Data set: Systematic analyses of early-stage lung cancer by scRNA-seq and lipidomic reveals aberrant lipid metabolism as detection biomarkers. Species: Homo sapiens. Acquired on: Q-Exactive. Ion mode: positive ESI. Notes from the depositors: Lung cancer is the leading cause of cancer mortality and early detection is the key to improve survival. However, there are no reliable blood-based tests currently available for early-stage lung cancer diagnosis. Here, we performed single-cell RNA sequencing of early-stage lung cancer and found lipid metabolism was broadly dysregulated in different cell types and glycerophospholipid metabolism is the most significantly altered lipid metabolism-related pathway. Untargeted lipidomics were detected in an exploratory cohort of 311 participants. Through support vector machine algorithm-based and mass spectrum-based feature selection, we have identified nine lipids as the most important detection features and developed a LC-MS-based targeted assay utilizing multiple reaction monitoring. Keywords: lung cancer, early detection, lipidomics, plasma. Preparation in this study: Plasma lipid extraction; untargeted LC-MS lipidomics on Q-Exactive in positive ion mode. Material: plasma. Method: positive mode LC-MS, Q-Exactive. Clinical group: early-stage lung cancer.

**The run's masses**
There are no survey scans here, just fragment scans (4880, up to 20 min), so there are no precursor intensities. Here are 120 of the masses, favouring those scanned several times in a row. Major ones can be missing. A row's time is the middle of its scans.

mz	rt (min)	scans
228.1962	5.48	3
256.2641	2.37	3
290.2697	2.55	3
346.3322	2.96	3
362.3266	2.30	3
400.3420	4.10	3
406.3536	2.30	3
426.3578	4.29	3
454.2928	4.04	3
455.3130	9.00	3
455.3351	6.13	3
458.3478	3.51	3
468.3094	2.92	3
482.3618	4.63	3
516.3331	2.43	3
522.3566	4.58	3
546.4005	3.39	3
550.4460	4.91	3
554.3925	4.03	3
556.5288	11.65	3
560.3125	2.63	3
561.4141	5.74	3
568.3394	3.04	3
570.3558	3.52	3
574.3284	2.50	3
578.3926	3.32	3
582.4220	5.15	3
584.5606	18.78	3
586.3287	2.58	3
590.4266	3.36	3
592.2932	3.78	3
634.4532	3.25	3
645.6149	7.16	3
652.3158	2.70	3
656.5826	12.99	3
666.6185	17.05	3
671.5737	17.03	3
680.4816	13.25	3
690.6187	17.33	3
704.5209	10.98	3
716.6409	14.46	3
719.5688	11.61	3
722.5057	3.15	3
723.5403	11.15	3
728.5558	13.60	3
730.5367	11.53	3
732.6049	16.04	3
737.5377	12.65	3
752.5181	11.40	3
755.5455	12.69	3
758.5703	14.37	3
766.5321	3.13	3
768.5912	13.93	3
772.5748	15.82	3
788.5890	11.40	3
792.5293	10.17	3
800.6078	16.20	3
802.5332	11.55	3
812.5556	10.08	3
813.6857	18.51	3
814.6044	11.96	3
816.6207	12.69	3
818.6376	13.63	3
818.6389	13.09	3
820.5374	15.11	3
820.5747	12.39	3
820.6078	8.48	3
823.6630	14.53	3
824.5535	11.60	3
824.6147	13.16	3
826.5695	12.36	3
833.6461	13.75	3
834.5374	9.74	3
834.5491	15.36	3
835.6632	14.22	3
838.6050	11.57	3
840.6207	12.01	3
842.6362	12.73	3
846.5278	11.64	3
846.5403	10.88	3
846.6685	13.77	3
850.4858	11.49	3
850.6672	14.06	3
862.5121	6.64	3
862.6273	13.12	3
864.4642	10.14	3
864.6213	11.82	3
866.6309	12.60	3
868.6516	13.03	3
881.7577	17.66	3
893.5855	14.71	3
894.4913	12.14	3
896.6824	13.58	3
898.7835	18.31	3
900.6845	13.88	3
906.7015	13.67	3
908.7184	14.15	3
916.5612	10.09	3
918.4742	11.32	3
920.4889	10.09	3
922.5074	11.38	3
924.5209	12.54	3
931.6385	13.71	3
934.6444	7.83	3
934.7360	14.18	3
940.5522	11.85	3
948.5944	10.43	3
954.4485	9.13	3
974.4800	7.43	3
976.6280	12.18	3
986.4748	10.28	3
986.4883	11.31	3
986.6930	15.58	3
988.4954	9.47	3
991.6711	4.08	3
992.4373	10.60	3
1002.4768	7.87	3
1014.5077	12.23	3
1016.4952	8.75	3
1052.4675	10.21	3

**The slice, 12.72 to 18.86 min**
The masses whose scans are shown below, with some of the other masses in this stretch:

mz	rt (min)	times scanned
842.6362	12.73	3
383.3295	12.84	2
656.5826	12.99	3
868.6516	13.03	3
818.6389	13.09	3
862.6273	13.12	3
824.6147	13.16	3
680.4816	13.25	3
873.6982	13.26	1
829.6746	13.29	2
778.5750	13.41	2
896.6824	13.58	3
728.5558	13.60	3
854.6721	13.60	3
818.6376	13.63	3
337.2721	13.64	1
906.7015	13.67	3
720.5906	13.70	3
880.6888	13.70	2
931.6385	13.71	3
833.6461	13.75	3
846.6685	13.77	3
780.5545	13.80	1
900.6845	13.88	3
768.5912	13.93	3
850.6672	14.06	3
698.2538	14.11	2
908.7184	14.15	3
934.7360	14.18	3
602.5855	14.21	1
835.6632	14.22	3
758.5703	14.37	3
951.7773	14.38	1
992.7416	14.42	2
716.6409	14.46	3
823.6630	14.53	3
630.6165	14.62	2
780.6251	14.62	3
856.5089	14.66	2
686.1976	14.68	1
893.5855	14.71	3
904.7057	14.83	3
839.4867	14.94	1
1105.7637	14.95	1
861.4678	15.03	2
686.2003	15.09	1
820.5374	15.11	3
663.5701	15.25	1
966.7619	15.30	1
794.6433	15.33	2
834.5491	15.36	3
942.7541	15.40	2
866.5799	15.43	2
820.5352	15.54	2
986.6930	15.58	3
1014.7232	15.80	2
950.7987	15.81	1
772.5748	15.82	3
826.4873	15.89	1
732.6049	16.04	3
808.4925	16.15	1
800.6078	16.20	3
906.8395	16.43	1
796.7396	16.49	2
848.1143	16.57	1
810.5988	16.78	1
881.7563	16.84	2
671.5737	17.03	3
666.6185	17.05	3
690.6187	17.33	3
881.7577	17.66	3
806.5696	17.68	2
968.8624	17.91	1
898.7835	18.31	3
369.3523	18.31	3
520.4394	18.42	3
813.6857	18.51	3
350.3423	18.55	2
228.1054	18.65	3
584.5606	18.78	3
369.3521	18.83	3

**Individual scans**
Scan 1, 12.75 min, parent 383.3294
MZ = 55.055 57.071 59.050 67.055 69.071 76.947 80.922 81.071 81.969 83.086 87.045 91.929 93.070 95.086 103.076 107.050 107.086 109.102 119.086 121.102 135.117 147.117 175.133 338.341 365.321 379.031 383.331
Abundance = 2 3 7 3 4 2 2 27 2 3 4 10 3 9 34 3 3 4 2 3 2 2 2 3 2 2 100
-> Best ion formula, uncertain: C27H43O+. This scan alone may not settle the call. Confidence 0.65.
Annotated peaks: m/z 55.055 C4H7+ | m/z 57.071 C4H9+ | m/z 59.050 C3H7O+ | m/z 67.055 C5H7+ | m/z 69.071 C5H9+ | m/z 81.071 C6H9+ | m/z 83.086 C6H11+ | m/z 93.070 C7H9+ | m/z 95.086 C7H11+ | m/z 107.050 C7H7O+ | m/z 107.086 C8H11+ | m/z 109.102 C8H13+ | m/z 119.086 C9H11+ | m/z 121.102 C9H13+ | m/z 135.117 C10H15+ | m/z 147.117 C11H15+ | m/z 365.321 C27H41+ (loss of H2O) | m/z 383.331 C27H43O+ precursor
Candidates for C27H42O [M+H]+, with the chance of each: 3,5-cholestadien-7-one, CC(C)CCCC(C)C1CCC2C3C(=O)C=C4C=CCCC4(C)C3CCC12C 24% | CC(C)CCCC(C)C1CCC2C3=CC=C4CC(=O)CCC4(C)C3CCC21C 8% | CC(C)CCCC(C)C1CCC2C3C(C=O)=C4C=CCCC4(C)C3CCC12C 4% | something else 64%

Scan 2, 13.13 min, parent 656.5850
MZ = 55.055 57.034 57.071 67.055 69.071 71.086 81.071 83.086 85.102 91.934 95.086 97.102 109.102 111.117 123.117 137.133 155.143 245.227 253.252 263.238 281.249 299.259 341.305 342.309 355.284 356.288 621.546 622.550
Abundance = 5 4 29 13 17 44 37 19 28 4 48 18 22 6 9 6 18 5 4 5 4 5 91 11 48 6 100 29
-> Best ion formula, uncertain: C39H78NO6+.
Annotated peaks: m/z 55.055 C4H7+ | m/z 57.071 C4H9+ | m/z 67.055 C5H7+ | m/z 69.071 C5H9+ | m/z 71.086 C5H11+ | m/z 81.071 C6H9+ | m/z 83.086 C6H11+ | m/z 85.102 C6H13+ | m/z 95.086 C7H11+ | m/z 97.102 C7H13+ | m/z 109.102 C8H13+ | m/z 111.117 C8H15+ | m/z 123.117 C9H15+ | m/z 137.133 C10H17+ | m/z 155.143 C10H19O+ | m/z 245.227 C18H29+ | m/z 263.238 C18H31O+ | m/z 281.249 C18H33O2+ | m/z 299.259 C18H35O3+ | m/z 341.305 C21H41O3+ | m/z 355.284 C21H39O4+ | m/z 621.546 C39H73O5+ (loss of H2O + NH3)

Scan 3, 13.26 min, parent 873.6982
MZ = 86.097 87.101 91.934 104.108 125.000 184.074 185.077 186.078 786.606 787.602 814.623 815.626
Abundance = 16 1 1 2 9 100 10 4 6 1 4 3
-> Ion C49H98N2O8P+, likely [M+NH4]+ of C49H94NO8P; structure open. Confidence 0.74.
Annotated peaks: m/z 86.097 C5H12N+ | m/z 125.000 C2H6O4P+ | m/z 786.606 C44H85NO8P+ (loss of C5H13N)

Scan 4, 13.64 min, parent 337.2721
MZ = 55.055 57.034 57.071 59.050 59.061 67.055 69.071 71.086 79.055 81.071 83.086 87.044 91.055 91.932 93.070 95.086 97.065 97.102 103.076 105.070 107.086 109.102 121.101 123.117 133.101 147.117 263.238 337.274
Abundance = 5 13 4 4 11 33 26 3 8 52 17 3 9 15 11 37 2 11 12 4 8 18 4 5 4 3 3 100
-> Tentatively the lipid MG 18:2 (C21H38O4, [M+H-H2O]+). Confidence 0.65.
Annotated peaks: m/z 55.055 C4H7+ | m/z 57.034 C3H5O+ | m/z 57.071 C4H9+ | m/z 59.050 C3H7O+ | m/z 67.055 C5H7+ | m/z 69.071 C5H9+ | m/z 71.086 C5H11+ | m/z 79.055 C6H7+ | m/z 81.071 C6H9+ | m/z 83.086 C6H11+ | m/z 87.044 C4H7O2+ | m/z 91.055 C7H7+ | m/z 93.070 C7H9+ | m/z 95.086 C7H11+ | m/z 97.065 C6H9O+ | m/z 97.102 C7H13+ | m/z 103.076 C5H11O2+ | m/z 105.070 C8H9+ | m/z 107.086 C8H11+ | m/z 109.102 C8H13+ | m/z 121.101 C9H13+ | m/z 123.117 C9H15+ | m/z 133.101 C10H13+ | m/z 147.117 C11H15+ | m/z 263.238 C18H31O+ (loss of C3H6O2) | m/z 337.274 C21H37O3+ precursor

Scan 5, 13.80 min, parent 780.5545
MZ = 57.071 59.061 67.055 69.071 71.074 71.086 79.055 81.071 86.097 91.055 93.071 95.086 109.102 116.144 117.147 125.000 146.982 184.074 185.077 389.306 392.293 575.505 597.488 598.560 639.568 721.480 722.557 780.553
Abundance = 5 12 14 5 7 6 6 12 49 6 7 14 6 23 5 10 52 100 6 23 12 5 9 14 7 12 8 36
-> Tentatively the lipid PC 36:5 (C44H78NO8P, [M+H]+). Confidence 0.66.
Annotated peaks: m/z 57.071 C4H9+ | m/z 67.055 C5H7+ | m/z 69.071 C5H9+ | m/z 71.086 C5H11+ | m/z 79.055 C6H7+ | m/z 81.071 C6H9+ | m/z 86.097 C5H12N+ | m/z 91.055 C7H7+ | m/z 93.071 C7H9+ | m/z 95.086 C7H11+ | m/z 109.102 C8H13+ | m/z 116.144 C7H18N+ | m/z 125.000 C2H6O4P+ | m/z 389.306 C25H41O3+ | m/z 392.293 C20H43NO4P+ | m/z 575.505 C37H67O4+ | m/z 598.560 C40H72NO2+ | m/z 721.480 C41H70O8P+ (loss of C3H9N) | m/z 780.553 C44H79NO8P+ precursor

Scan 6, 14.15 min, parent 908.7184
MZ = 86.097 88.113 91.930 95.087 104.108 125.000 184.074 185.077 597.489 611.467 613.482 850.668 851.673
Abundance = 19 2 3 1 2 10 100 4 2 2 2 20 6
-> Best ion formula, uncertain: C53H99NO8P+.
Annotated peaks: m/z 86.097 C5H12N+ | m/z 125.000 C2H6O4P+ | m/z 850.668 C50H93NO7P+ (loss of C3H6O)

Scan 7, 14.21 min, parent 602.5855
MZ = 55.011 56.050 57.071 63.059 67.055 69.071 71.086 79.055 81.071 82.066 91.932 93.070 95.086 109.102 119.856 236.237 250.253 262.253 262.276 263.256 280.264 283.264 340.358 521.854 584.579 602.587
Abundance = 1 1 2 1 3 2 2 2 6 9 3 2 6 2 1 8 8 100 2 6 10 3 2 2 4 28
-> Tentatively the lipid Cer 40:2;O2 (C40H77NO3, [M+H-H2O]+). Confidence 0.64.
Annotated peaks: m/z 81.071 C6H9+ | m/z 82.066 C5H8N+ | m/z 95.086 C7H11+ | m/z 236.237 C16H30N+ | m/z 250.253 C17H32N+ | m/z 262.253 C18H32N+ | m/z 280.264 C18H34NO+ | m/z 602.587 C40H76NO2+ precursor

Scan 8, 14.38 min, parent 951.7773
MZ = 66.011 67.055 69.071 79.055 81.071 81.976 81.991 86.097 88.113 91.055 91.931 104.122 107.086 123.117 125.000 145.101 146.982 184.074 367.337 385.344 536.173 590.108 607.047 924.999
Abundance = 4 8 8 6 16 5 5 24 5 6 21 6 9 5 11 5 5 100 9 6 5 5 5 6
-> Fragments with one fitting formula: 107.086 C8H11+, 91.055 C7H7+, 86.097 C5H12N+, 81.071 C6H9+, 79.055 C6H7+, 69.071 C5H9+, 67.055 C5H7+. No confident formula. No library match.

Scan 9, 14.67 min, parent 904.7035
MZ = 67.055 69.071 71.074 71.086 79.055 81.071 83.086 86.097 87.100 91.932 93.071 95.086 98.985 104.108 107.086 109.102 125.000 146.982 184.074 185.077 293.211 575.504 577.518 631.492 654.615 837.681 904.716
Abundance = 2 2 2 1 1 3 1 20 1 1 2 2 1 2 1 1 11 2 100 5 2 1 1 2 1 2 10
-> Tentatively the lipid PC O-46:7 (C54H96NO7P, [M+H]+). What was isolated is the M+2 isotope of that ion. Confidence 0.62.

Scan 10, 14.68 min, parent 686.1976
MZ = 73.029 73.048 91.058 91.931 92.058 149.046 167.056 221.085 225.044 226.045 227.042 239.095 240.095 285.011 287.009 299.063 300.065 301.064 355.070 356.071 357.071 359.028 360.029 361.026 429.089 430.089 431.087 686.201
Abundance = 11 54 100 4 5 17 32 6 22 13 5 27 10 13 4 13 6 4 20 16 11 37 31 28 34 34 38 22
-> Likely siloxane background ion. Confidence 0.95.

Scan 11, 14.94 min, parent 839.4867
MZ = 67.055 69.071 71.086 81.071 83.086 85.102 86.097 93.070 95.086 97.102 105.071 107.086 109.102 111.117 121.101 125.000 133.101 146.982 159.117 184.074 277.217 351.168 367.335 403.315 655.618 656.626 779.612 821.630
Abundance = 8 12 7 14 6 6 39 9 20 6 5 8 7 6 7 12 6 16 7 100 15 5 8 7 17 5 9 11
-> Fragments with one fitting formula: 159.117 C12H15+, 111.117 C8H15+, 109.102 C8H13+, 107.086 C8H11+, 105.071 C8H9+, 97.102 C7H13+, 95.086 C7H11+, 93.070 C7H9+, 86.097 C5H12N+, 85.102 C6H13+, 83.086 C6H11+, 81.071 C6H9+, 71.086 C5H11+, 69.071 C5H9+, 67.055 C5H7+. No confident formula. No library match.

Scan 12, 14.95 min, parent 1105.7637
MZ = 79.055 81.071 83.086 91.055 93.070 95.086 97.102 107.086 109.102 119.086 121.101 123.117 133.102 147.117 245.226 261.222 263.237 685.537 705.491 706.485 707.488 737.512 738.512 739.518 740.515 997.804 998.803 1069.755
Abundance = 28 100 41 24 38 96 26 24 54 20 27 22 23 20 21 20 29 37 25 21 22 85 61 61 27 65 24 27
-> Losses from the precursor: 2 H2O to 1069.755. Fragments with one fitting formula: 133.102 C10H13+, 121.101 C9H13+, 119.086 C9H11+, 109.102 C8H13+, 107.086 C8H11+, 97.102 C7H13+, 95.086 C7H11+, 93.070 C7H9+, 91.055 C7H7+, 83.086 C6H11+, 81.071 C6H9+, 79.055 C6H7+. No confident formula. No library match.

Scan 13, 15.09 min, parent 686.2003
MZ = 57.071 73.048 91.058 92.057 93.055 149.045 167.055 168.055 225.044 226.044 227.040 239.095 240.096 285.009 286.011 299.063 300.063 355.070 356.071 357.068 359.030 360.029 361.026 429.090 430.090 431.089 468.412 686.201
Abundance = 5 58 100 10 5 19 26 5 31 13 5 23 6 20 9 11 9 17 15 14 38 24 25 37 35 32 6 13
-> Likely siloxane background ion. Confidence 0.95.

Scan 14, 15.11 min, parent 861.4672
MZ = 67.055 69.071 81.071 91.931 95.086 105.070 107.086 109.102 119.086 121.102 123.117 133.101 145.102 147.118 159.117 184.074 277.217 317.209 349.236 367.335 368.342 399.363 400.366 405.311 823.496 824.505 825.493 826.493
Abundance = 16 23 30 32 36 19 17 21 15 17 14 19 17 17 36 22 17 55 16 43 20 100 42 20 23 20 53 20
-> Losses from the precursor: HCl to 825.493. Fragments with one fitting formula: 147.118 C11H15+, 145.102 C11H13+, 123.117 C9H15+, 121.102 C9H13+, 119.086 C9H11+, 109.102 C8H13+, 107.086 C8H11+, 105.070 C8H9+, 95.086 C7H11+, 81.071 C6H9+, 69.071 C5H9+, 67.055 C5H7+. No confident formula. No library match.

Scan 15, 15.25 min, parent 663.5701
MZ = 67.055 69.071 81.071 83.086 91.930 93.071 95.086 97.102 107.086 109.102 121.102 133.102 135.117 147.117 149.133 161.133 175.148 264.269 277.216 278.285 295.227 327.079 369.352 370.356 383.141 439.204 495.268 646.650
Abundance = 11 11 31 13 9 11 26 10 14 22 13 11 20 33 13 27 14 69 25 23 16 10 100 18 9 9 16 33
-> Ion C45H75O3+, likely [M+H]+ of C45H74O3; structure open. Confidence 0.92.
Annotated peaks: m/z 67.055 C5H7+ | m/z 69.071 C5H9+ | m/z 81.071 C6H9+ | m/z 83.086 C6H11+ | m/z 93.071 C7H9+ | m/z 95.086 C7H11+ | m/z 97.102 C7H13+ | m/z 107.086 C8H11+ | m/z 109.102 C8H13+ | m/z 121.102 C9H13+ | m/z 133.102 C10H13+ | m/z 135.117 C10H15+ | m/z 147.117 C11H15+ | m/z 149.133 C11H17+ | m/z 161.133 C12H17+ | m/z 175.148 C13H19+ | m/z 277.216 C18H29O2+ | m/z 295.227 C18H31O3+ | m/z 369.352 C27H45+

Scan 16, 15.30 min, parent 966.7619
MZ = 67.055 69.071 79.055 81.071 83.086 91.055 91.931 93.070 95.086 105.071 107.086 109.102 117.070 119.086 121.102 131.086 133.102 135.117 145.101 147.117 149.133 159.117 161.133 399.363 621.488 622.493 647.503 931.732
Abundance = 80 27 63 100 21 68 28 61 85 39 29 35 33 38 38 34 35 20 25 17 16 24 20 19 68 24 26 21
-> Composition C63H100NO6+; not identified further. This scan alone may not settle the call. Confidence 0.92.
Annotated peaks: m/z 67.055 C5H7+ | m/z 69.071 C5H9+ | m/z 79.055 C6H7+ | m/z 81.071 C6H9+ | m/z 83.086 C6H11+ | m/z 91.055 C7H7+ | m/z 93.070 C7H9+ | m/z 95.086 C7H11+ | m/z 105.071 C8H9+ | m/z 107.086 C8H11+ | m/z 109.102 C8H13+ | m/z 117.070 C9H9+ | m/z 119.086 C9H11+ | m/z 121.102 C9H13+ | m/z 131.086 C10H11+ | m/z 133.102 C10H13+ | m/z 135.117 C10H15+ | m/z 145.101 C11H13+ | m/z 147.117 C11H15+ | m/z 149.133 C11H17+ | m/z 159.117 C12H15+ | m/z 161.133 C12H17+ | m/z 399.363 C28H47O+ | m/z 621.488 C41H65O4+ | m/z 647.503 C43H67O4+

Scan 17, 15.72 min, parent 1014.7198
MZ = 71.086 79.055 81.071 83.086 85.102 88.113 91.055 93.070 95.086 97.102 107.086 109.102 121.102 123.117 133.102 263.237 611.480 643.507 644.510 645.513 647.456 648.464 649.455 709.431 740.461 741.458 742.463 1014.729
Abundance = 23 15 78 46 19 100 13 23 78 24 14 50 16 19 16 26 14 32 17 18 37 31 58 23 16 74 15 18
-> Fragments with one fitting formula: 133.102 C10H13+, 123.117 C9H15+, 121.102 C9H13+, 109.102 C8H13+, 107.086 C8H11+, 97.102 C7H13+, 95.086 C7H11+, 93.070 C7H9+, 91.055 C7H7+, 88.113 C5H14N+, 85.102 C6H13+, 83.086 C6H11+, 81.071 C6H9+, 79.055 C6H7+, 71.086 C5H11+. No confident formula. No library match.

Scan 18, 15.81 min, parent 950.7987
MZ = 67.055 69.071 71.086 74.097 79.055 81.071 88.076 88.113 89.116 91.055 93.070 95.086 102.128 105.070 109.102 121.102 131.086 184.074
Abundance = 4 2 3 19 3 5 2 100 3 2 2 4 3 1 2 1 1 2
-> Fragments with one fitting formula: 88.113 C5H14N+, 81.071 C6H9+, 74.097 C4H12N+. No confident formula. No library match.

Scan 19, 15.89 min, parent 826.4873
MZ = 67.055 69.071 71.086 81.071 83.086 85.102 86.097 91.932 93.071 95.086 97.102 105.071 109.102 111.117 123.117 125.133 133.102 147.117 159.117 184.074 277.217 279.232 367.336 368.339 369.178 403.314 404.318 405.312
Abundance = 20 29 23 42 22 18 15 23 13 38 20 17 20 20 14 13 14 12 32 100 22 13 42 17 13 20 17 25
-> Fragments with one fitting formula: 133.102 C10H13+, 125.133 C9H17+, 123.117 C9H15+, 111.117 C8H15+, 109.102 C8H13+, 105.071 C8H9+, 97.102 C7H13+, 95.086 C7H11+, 93.071 C7H9+, 86.097 C5H12N+, 85.102 C6H13+, 83.086 C6H11+, 81.071 C6H9+, 71.086 C5H11+, 69.071 C5H9+, 67.055 C5H7+. No confident formula. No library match.

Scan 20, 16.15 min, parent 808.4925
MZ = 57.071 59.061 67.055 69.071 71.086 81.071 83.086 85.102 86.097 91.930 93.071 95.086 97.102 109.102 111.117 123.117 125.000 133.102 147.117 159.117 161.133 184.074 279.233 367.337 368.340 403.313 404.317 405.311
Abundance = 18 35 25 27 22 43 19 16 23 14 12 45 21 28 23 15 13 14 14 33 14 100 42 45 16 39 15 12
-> Fragments with one fitting formula: 161.133 C12H17+, 147.117 C11H15+, 133.102 C10H13+, 123.117 C9H15+, 111.117 C8H15+, 109.102 C8H13+, 97.102 C7H13+, 95.086 C7H11+, 93.071 C7H9+, 86.097 C5H12N+, 85.102 C6H13+, 83.086 C6H11+, 81.071 C6H9+, 71.086 C5H11+, 69.071 C5H9+, 67.055 C5H7+, 59.061 C2H7N2+, 57.071 C4H9+. No confident formula. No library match.

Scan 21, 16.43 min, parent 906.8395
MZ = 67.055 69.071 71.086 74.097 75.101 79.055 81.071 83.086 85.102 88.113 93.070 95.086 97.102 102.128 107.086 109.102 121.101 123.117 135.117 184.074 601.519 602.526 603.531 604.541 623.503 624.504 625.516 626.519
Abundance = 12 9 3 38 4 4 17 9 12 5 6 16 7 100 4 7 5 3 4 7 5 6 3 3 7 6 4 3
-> Fragments with one fitting formula: 121.101 C9H13+, 109.102 C8H13+, 102.128 C6H16N+, 97.102 C7H13+, 95.086 C7H11+, 93.070 C7H9+, 88.113 C5H14N+, 85.102 C6H13+, 83.086 C6H11+, 81.071 C6H9+, 74.097 C4H12N+, 69.071 C5H9+, 67.055 C5H7+. No confident formula. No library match.

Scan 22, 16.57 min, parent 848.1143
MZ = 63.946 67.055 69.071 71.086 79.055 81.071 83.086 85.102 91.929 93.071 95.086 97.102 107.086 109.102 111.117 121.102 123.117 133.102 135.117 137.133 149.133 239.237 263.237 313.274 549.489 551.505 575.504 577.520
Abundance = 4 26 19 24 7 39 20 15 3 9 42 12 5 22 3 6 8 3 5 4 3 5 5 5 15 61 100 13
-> Fragments with one fitting formula: 135.117 C10H15+, 123.117 C9H15+, 121.102 C9H13+, 109.102 C8H13+, 97.102 C7H13+, 95.086 C7H11+, 93.071 C7H9+, 85.102 C6H13+, 83.086 C6H11+, 81.071 C6H9+, 79.055 C6H7+, 71.086 C5H11+, 69.071 C5H9+, 67.055 C5H7+. No confident formula. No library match.

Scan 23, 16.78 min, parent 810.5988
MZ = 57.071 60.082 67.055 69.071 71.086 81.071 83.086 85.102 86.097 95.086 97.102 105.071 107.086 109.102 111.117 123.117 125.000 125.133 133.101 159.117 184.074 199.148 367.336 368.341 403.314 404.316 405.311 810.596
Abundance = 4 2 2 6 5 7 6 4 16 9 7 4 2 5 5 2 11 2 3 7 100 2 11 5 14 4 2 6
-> Fragments are those of a phosphatidylcholine. Mass fits PC 38:4, C46H84NO8P, as [M+H]+. Sum composition; the individual chains are not resolved.
Annotated peaks: m/z 69.071 C5H9+ | m/z 71.086 C5H11+ | m/z 81.071 C6H9+ | m/z 83.086 C6H11+ | m/z 85.102 C6H13+ | m/z 86.097 C5H12N+ | m/z 95.086 C7H11+ | m/z 97.102 C7H13+ | m/z 109.102 C8H13+ | m/z 111.117 C8H15+ | m/z 125.000 C2H6O4P+ | m/z 159.117 C12H15+ | m/z 367.336 C27H43+ | m/z 810.596 C46H85NO8P+ precursor

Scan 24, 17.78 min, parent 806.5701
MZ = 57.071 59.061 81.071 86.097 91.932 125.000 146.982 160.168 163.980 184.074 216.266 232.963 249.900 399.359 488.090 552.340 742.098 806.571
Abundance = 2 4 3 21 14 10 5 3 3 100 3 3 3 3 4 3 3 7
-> Ion C46H81NO8P+, likely [M+H]+ of C46H80NO8P; structure open. This scan alone may not settle the call. Confidence 0.79.
Annotated peaks: m/z 86.097 C5H12N+ | m/z 125.000 C2H6O4P+ | m/z 806.571 C46H81NO8P+ precursor

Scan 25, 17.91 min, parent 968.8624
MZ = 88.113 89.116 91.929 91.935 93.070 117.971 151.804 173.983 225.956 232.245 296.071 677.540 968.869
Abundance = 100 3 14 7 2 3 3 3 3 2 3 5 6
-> Best ion formula, uncertain: C62H114NO6+. Confidence 0.73.

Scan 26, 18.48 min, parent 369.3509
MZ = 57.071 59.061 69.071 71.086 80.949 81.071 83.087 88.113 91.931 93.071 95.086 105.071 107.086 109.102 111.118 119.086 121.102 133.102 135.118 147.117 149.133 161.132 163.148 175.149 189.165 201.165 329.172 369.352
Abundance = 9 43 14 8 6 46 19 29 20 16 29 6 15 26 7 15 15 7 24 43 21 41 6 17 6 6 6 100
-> Best ion formula, uncertain: C27H45+. Confidence 0.78.
Annotated peaks: m/z 57.071 C4H9+ | m/z 69.071 C5H9+ | m/z 71.086 C5H11+ | m/z 81.071 C6H9+ | m/z 83.087 C6H11+ | m/z 93.071 C7H9+ | m/z 95.086 C7H11+ | m/z 105.071 C8H9+ | m/z 107.086 C8H11+ | m/z 109.102 C8H13+ | m/z 111.118 C8H15+ | m/z 119.086 C9H11+ | m/z 121.102 C9H13+ | m/z 133.102 C10H13+ | m/z 135.118 C10H15+ | m/z 147.117 C11H15+ | m/z 149.133 C11H17+ | m/z 161.132 C12H17+ | m/z 163.148 C12H19+ | m/z 175.149 C13H19+ | m/z 189.165 C14H21+ | m/z 201.165 C15H21+ | m/z 369.352 C27H45+ precursor

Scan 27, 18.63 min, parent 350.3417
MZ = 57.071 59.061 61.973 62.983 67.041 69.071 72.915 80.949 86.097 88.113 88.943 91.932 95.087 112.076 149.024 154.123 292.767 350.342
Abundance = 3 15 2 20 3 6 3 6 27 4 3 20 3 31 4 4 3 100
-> Ion C23H44NO+, likely [M+H]+ of C23H43NO; structure open. Confidence 0.86. Class: Piperidines.
Annotated peaks: m/z 57.071 C4H9+ | m/z 69.071 C5H9+ | m/z 86.097 C5H12N+ | m/z 88.113 C5H14N+ | m/z 95.087 C7H11+ | m/z 112.076 C6H10NO+ | m/z 154.123 C9H16NO+ | m/z 350.342 C23H44NO+ precursor

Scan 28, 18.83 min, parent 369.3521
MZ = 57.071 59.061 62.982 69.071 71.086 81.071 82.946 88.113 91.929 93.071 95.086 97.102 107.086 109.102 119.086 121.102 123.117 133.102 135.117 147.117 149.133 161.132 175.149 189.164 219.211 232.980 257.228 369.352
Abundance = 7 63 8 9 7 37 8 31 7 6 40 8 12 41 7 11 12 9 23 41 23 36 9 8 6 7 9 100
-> Best ion formula, uncertain: C27H45+. Confidence 0.71.
Annotated peaks: m/z 57.071 C4H9+ | m/z 69.071 C5H9+ | m/z 71.086 C5H11+ | m/z 81.071 C6H9+ | m/z 93.071 C7H9+ | m/z 95.086 C7H11+ | m/z 97.102 C7H13+ | m/z 107.086 C8H11+ | m/z 109.102 C8H13+ | m/z 119.086 C9H11+ | m/z 121.102 C9H13+ | m/z 123.117 C9H15+ | m/z 133.102 C10H13+ | m/z 135.117 C10H15+ | m/z 147.117 C11H15+ | m/z 149.133 C11H17+ | m/z 161.132 C12H17+ | m/z 175.149 C13H19+ | m/z 189.164 C14H21+ | m/z 219.211 C16H27+ | m/z 257.228 C19H29+ | m/z 369.352 C27H45+ precursor
Candidates, with the chance of each: Cholesterol, CC(C)CCCC(C)C1CCC2C3CC=C4CC(O)CCC4(C)C3CCC12C as [M+H-H2O]+ 5% | Cholesta-3,5-diene, CC(C)CCCC(C)C1CCC2C3CC=C4C=CCCC4(C)C3CCC12C as [M+H]+ 5% | CC(C)CCCC(C)C1CCC2C3CCC4CC(O)CC(O)C4(C)C3CCC12C as [M+H-2H2O]+ 4% | 5alpha-cholestane-5,6beta-diol, CC(C)CCCC(C)C1CCC2C3CC(O)C4(O)CCCCC4(C)C3CCC12C as [M+H-2H2O]+ 3% | something else 83%

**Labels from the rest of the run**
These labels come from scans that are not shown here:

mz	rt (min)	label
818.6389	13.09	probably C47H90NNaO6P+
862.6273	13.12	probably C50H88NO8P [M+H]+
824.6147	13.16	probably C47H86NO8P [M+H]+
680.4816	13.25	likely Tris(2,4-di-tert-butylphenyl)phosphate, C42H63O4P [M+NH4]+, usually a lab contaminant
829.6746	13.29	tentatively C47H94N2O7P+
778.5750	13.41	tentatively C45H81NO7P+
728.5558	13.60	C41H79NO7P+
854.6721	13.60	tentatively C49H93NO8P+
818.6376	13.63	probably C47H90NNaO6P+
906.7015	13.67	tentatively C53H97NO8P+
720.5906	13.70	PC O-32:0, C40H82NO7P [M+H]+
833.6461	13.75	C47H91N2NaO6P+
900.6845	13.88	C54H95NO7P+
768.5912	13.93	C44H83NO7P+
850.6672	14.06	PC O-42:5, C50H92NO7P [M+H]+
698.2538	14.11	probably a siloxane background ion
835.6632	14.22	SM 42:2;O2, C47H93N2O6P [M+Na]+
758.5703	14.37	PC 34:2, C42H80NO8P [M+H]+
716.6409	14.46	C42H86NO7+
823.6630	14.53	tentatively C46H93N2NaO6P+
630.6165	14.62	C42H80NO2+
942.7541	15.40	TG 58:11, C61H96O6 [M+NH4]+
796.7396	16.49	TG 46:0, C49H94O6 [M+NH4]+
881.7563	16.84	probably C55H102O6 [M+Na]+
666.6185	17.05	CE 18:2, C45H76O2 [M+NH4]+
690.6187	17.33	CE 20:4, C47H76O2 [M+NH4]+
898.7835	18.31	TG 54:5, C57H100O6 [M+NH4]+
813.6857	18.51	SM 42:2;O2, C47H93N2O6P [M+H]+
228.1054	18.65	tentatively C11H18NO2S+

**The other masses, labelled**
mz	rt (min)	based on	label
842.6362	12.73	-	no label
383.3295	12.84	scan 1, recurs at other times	tentatively C27H43O+ (perhaps background, or a peak's tail)
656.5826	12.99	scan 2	tentatively C39H78NO6+
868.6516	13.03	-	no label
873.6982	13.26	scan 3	probably C49H94NO8P [M+NH4]+
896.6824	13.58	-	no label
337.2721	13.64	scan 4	tentatively MG 18:2, C21H38O4 [M+H-H2O]+
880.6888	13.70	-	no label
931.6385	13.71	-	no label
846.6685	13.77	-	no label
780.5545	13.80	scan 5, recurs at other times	tentatively PC 36:5, C44H78NO8P [M+H]+ (perhaps background, or a peak's tail)
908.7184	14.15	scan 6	tentatively C53H99NO8P+
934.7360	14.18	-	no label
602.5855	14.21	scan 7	tentatively Cer 40:2;O2, C40H77NO3 [M+H-H2O]+
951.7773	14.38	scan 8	no label
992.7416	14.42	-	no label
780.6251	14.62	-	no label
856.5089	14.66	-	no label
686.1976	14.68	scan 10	probably a siloxane background ion
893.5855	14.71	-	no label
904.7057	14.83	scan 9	perhaps an isotope peak of C54H97NO7P+
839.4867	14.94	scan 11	no label
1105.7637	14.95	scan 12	no label
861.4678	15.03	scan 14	no label
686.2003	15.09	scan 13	probably a siloxane background ion
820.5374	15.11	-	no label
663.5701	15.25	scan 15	probably C45H74O3 [M+H]+
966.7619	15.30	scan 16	probably C63H100NO6+
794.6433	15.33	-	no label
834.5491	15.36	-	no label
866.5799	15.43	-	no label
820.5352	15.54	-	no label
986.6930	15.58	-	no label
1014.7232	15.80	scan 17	no label
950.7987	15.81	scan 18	no label
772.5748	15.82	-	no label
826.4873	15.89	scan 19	no label
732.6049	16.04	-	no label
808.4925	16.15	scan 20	no label
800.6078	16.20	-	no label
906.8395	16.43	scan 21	no label
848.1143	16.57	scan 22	no label
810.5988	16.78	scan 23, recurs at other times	PC 38:4, C46H84NO8P [M+H]+ (perhaps background, or a peak's tail)
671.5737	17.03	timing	probably [M+Na]+ of the molecule that gives 666.6185 (CE 18:2)
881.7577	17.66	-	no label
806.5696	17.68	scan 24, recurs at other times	probably C46H80NO8P [M+H]+ (perhaps background, or a peak's tail)
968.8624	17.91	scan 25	tentatively C62H114NO6+
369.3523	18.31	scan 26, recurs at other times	tentatively C27H45+ (perhaps background, or a peak's tail)
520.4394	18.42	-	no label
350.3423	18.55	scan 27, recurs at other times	probably C23H43NO [M+H]+ (perhaps background, or a peak's tail)
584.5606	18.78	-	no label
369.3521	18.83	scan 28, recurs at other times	tentatively C27H45+ (perhaps background, or a peak's tail)

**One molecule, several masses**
- At 17.05 min, 2 masses probably come from one molecule, CE 18:2 (C45H76O2): 666.6185 [M+NH4]+ and 671.5737 [M+Na]+.